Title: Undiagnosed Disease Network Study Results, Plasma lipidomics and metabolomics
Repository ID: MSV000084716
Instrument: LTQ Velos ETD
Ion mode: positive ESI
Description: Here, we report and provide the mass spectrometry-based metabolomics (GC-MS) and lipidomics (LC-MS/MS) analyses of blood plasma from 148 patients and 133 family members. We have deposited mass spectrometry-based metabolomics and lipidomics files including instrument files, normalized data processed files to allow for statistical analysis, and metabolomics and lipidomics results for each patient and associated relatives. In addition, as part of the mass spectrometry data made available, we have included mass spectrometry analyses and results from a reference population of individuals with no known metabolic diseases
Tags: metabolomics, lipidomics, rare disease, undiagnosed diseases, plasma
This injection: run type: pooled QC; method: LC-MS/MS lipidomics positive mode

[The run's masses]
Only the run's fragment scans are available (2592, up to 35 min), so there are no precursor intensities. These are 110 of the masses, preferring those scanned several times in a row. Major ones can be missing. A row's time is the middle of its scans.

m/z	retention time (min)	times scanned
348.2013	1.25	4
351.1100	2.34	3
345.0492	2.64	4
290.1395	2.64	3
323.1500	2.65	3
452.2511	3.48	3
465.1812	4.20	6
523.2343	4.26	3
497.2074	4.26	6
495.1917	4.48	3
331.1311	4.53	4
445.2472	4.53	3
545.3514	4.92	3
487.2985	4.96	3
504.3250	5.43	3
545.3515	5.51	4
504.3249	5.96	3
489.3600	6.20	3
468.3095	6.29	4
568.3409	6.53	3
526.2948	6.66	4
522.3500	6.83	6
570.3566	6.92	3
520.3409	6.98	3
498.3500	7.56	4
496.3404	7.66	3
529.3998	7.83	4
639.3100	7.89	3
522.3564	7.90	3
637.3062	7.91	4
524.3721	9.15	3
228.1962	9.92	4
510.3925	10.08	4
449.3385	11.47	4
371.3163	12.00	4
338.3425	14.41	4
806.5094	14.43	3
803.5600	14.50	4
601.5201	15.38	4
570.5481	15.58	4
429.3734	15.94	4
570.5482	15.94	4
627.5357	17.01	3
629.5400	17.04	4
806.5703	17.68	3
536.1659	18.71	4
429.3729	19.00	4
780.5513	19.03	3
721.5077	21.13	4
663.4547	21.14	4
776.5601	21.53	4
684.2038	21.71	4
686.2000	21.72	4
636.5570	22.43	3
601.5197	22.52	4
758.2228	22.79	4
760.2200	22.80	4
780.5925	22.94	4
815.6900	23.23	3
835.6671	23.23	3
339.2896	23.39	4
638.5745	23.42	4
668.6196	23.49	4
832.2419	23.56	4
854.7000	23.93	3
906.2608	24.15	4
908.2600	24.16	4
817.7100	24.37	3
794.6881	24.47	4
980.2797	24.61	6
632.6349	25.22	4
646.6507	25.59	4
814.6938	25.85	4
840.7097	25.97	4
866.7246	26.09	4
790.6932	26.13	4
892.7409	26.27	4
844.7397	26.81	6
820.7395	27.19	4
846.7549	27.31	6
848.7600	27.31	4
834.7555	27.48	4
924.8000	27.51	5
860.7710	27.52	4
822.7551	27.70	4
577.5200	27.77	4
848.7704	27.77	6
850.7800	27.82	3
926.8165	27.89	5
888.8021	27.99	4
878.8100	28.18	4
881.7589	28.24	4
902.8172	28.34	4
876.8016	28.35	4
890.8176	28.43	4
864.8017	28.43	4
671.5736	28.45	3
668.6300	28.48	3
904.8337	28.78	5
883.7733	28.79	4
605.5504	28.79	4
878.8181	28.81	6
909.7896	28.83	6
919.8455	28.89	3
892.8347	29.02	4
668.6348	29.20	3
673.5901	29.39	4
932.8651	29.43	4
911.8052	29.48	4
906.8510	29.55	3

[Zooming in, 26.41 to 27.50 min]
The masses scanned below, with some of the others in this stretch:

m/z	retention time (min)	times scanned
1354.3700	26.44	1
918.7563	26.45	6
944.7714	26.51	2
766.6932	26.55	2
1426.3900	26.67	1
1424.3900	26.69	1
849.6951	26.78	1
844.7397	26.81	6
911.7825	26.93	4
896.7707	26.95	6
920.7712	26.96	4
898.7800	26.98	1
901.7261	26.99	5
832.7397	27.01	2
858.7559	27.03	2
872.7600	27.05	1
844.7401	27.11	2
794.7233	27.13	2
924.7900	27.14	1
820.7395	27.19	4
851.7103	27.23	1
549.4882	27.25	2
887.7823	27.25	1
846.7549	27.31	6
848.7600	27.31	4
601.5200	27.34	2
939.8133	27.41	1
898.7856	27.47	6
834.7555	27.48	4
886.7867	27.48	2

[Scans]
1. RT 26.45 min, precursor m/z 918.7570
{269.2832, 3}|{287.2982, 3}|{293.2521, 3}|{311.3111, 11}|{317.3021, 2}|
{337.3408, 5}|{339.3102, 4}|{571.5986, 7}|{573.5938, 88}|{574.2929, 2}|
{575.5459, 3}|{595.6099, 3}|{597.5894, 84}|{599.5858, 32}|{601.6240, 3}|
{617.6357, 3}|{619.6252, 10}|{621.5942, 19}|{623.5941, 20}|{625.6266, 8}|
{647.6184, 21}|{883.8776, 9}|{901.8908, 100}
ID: Ion formula probably C59H100NO6+.

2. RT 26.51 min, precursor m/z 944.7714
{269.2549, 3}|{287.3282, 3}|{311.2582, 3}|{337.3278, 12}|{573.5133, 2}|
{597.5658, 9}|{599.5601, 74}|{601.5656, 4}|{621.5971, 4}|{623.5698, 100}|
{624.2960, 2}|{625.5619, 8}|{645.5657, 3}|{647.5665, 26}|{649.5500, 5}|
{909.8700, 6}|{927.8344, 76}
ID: Ion formula probably C61H102NO6+. A better scan would help confirm this. Much of the strong signal is not assigned to this ion.

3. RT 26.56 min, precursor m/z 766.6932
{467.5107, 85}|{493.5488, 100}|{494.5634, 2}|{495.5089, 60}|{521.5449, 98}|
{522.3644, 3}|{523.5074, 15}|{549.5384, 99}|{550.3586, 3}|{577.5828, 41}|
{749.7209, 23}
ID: The ion is C47H92NO6+. A better scan would help confirm this. Much of the strong signal is not assigned to this ion.

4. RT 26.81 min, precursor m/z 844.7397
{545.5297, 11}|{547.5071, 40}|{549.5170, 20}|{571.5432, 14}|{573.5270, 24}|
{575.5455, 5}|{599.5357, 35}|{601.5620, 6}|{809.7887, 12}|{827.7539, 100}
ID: The ion is C53H98NO6+. A better scan would help confirm this.

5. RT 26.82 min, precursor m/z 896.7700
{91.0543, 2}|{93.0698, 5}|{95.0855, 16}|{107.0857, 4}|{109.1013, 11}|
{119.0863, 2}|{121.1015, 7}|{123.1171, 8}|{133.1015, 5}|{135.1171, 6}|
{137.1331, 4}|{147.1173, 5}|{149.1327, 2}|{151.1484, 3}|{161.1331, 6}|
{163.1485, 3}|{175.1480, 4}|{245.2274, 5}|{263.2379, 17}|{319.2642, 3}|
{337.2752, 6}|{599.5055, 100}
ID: Level 3: TG 54:6 | C57H98O6 | [M+NH4]+.
Assigned peaks:
  599.5055 C39H67O4+
  337.2752 C21H37O3+
  263.2379 C18H31O+
  245.2274 C18H29+
  175.1480 C13H19+
  161.1331 C12H17+
  147.1173 C11H15+
  135.1171 C10H15+
  133.1015 C10H13+
  123.1171 C9H15+
  121.1015 C9H13+
  109.1013 C8H13+
  107.0857 C8H11+
  95.0855 C7H11+
  93.0698 C7H9+

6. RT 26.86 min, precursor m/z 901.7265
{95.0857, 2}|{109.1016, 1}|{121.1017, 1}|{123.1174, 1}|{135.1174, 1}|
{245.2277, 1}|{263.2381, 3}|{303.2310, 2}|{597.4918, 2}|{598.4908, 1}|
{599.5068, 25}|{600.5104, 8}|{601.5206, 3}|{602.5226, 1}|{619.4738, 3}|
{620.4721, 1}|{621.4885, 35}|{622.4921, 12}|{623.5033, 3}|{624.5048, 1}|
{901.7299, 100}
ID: Appears at about the same time as scan 5, and the two masses fit one molecule, C57H98O6, as [M+NH4]+ there and [M+Na]+ here. The ion is then C57H98NaO6+.
Assigned peaks:
  901.7299 C57H98NaO6+ (precursor)
  599.5068 C39H67O4+
  597.4918 C39H65O4+
  303.2310 C18H32NaO2+
  263.2381 C18H31O+
  95.0857 C7H11+

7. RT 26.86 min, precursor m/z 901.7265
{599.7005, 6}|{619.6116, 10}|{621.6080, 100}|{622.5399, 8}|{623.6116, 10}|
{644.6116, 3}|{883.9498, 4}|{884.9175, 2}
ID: Elutes with scan 5, and the two masses fit one molecule, C57H98O6, as [M+NH4]+ there and [M+Na]+ here. That would make the ion C57H98NaO6+.

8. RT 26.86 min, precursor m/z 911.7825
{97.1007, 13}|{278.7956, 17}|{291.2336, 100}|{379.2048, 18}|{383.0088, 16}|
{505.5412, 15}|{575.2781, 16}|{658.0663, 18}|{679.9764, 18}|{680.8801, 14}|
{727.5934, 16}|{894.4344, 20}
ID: Ion formula probably C57H103N2O6+. Another ion of the same compound would help confirm this.

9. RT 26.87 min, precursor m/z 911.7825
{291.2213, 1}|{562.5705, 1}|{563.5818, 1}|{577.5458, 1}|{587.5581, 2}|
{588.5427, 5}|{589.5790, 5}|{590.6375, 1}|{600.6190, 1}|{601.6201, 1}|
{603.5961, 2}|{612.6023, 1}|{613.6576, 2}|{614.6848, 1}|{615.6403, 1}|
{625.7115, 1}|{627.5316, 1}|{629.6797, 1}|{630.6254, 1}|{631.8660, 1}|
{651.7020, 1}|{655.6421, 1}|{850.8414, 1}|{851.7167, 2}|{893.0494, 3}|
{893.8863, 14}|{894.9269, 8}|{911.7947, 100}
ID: The ion is C57H103N2O6+. Another ion of the same compound would help confirm this.

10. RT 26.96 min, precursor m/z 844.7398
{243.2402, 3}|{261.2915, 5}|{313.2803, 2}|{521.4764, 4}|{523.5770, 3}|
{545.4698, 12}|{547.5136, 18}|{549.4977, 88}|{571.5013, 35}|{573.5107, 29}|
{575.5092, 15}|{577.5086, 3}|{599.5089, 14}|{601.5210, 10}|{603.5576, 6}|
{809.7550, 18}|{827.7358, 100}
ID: The ion is C53H98NO6+. A better scan would help confirm this.

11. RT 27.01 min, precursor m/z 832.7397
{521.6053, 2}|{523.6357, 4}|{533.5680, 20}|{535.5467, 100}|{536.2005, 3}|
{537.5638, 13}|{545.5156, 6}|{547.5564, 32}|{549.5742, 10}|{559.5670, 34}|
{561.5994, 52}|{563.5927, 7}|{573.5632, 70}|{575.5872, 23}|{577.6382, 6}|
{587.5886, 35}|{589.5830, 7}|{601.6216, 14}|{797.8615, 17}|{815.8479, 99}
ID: Ion formula probably C52H98NO6+.

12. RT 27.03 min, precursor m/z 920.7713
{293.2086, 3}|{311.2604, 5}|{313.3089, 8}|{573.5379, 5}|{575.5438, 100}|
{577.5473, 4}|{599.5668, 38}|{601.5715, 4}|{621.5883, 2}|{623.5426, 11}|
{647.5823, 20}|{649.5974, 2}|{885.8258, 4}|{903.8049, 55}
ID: Ion formula probably C59H102NO6+. Estimated probability 0.86.
Assigned peaks:
  623.5426 C42H71O3+
  599.5668 C40H73NO2+•

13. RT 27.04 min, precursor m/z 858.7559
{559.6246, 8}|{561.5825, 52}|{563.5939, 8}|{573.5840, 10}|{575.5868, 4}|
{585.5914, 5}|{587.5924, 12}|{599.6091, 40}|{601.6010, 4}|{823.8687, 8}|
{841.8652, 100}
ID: Ion formula probably C54H100NO6+. A better scan would help confirm this.

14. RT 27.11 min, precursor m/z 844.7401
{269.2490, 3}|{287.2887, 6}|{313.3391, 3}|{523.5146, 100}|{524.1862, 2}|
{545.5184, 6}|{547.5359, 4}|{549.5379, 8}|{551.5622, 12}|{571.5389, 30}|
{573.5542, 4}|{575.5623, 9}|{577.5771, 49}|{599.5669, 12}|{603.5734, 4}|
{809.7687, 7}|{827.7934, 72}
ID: Ion formula probably C53H98NO6+.

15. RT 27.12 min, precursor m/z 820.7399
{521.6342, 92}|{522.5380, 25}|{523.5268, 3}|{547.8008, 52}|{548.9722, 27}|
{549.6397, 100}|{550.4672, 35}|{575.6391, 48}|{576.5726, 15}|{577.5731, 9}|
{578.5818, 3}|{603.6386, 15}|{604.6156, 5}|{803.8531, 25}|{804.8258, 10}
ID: The ion is C51H98NO6+. A better scan would help confirm this.

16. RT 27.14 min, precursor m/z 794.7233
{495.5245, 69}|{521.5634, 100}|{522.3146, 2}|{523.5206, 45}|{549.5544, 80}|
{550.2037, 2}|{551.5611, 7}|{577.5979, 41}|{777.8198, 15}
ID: The ion is C49H96NO6+. A better scan would help confirm this.

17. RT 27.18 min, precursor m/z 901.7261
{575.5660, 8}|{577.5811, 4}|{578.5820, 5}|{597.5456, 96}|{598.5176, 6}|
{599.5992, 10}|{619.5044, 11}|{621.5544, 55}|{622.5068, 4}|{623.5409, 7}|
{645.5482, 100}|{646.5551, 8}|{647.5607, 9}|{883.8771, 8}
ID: This mass peaks at the same time as that of scan 5, and together they fit one molecule, C57H98O6, as [M+NH4]+ there and [M+Na]+ here. So this ion is probably C57H98NaO6+.
Assigned peaks:
  645.5482 C41H73O5+
  599.5992 C38H79O4+
  597.5456 C37H73O5+

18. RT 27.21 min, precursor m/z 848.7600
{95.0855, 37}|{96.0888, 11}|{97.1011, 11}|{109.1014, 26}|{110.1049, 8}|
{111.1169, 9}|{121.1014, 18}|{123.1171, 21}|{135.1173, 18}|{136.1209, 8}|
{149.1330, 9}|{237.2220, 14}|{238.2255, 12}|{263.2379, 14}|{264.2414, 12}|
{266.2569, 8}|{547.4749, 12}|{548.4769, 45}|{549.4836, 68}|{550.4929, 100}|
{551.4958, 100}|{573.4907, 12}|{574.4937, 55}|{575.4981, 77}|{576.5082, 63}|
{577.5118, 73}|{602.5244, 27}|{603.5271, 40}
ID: The ion is C53H100NO6+. What was isolated is the M+2 isotope of that ion.

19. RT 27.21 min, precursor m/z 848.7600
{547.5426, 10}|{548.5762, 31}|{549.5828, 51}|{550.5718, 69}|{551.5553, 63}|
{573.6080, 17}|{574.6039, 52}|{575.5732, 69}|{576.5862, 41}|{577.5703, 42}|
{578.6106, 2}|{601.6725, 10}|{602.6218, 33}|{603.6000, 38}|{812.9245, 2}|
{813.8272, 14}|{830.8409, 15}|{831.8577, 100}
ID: Ion formula probably C53H100NO6+. What was isolated is the M+2 isotope of that ion.

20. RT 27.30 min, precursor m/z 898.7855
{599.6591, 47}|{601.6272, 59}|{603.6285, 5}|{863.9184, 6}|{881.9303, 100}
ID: Ion formula probably C57H104NO6+.

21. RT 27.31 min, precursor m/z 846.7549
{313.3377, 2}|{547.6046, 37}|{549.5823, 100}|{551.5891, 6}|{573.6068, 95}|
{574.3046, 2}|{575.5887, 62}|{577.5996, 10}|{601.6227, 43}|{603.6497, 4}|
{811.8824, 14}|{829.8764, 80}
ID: Ion formula probably C53H100NO6+. A better scan would help confirm this.

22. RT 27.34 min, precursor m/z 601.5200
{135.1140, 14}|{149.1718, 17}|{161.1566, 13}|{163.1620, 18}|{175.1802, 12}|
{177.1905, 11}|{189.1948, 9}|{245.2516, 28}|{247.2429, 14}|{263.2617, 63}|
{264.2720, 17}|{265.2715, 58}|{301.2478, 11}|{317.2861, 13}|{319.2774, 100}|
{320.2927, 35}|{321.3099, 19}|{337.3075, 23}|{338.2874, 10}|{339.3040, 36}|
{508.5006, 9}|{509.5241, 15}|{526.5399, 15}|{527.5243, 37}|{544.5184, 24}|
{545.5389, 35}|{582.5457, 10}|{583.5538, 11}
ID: Ion formula probably C39H69O4+. A better scan would help confirm this.

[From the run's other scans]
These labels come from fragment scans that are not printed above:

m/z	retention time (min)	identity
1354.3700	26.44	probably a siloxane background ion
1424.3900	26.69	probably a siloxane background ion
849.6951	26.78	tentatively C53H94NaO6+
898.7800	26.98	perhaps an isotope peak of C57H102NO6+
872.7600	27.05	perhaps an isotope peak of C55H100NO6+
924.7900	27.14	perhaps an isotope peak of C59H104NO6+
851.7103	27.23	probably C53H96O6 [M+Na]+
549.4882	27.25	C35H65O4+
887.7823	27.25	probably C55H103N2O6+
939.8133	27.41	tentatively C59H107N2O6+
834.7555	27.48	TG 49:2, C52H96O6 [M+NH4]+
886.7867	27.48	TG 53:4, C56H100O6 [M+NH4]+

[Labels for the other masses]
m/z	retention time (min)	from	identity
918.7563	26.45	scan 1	tentatively C59H100NO6+
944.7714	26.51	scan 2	tentatively C61H102NO6+ (the spectrum may be mixed)
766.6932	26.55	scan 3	probably C47H92NO6+ (the spectrum may be mixed)
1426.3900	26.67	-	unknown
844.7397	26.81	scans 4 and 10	probably C53H98NO6+
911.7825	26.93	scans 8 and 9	tentatively C57H103N2O6+
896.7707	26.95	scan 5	TG 54:6, C57H98O6 [M+NH4]+
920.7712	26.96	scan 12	tentatively C59H102NO6+
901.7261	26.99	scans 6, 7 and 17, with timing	probably [M+Na]+ of the molecule that gives 896.7707 (TG 54:6)
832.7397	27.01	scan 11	tentatively C52H98NO6+
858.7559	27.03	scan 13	tentatively C54H100NO6+
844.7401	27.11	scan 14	tentatively C53H98NO6+
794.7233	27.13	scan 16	probably C49H96NO6+
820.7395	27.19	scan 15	probably C51H98NO6+
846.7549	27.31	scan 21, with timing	probably [M+NH4]+ of the molecule that gives 851.7103 (C53H96O6)
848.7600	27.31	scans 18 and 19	perhaps an isotope peak of C53H100NO6+
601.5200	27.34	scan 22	tentatively C39H69O4+
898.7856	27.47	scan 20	tentatively C57H104NO6+

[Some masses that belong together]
- At 26.95 min, 2 masses probably come from one molecule, TG 54:6 (C57H98O6): 896.7707 [M+NH4]+ and 901.7261 [M+Na]+.
- At 27.23 min, 2 masses probably come from one molecule, C53H96O6: 851.7103 [M+Na]+ and 846.7549 [M+NH4]+.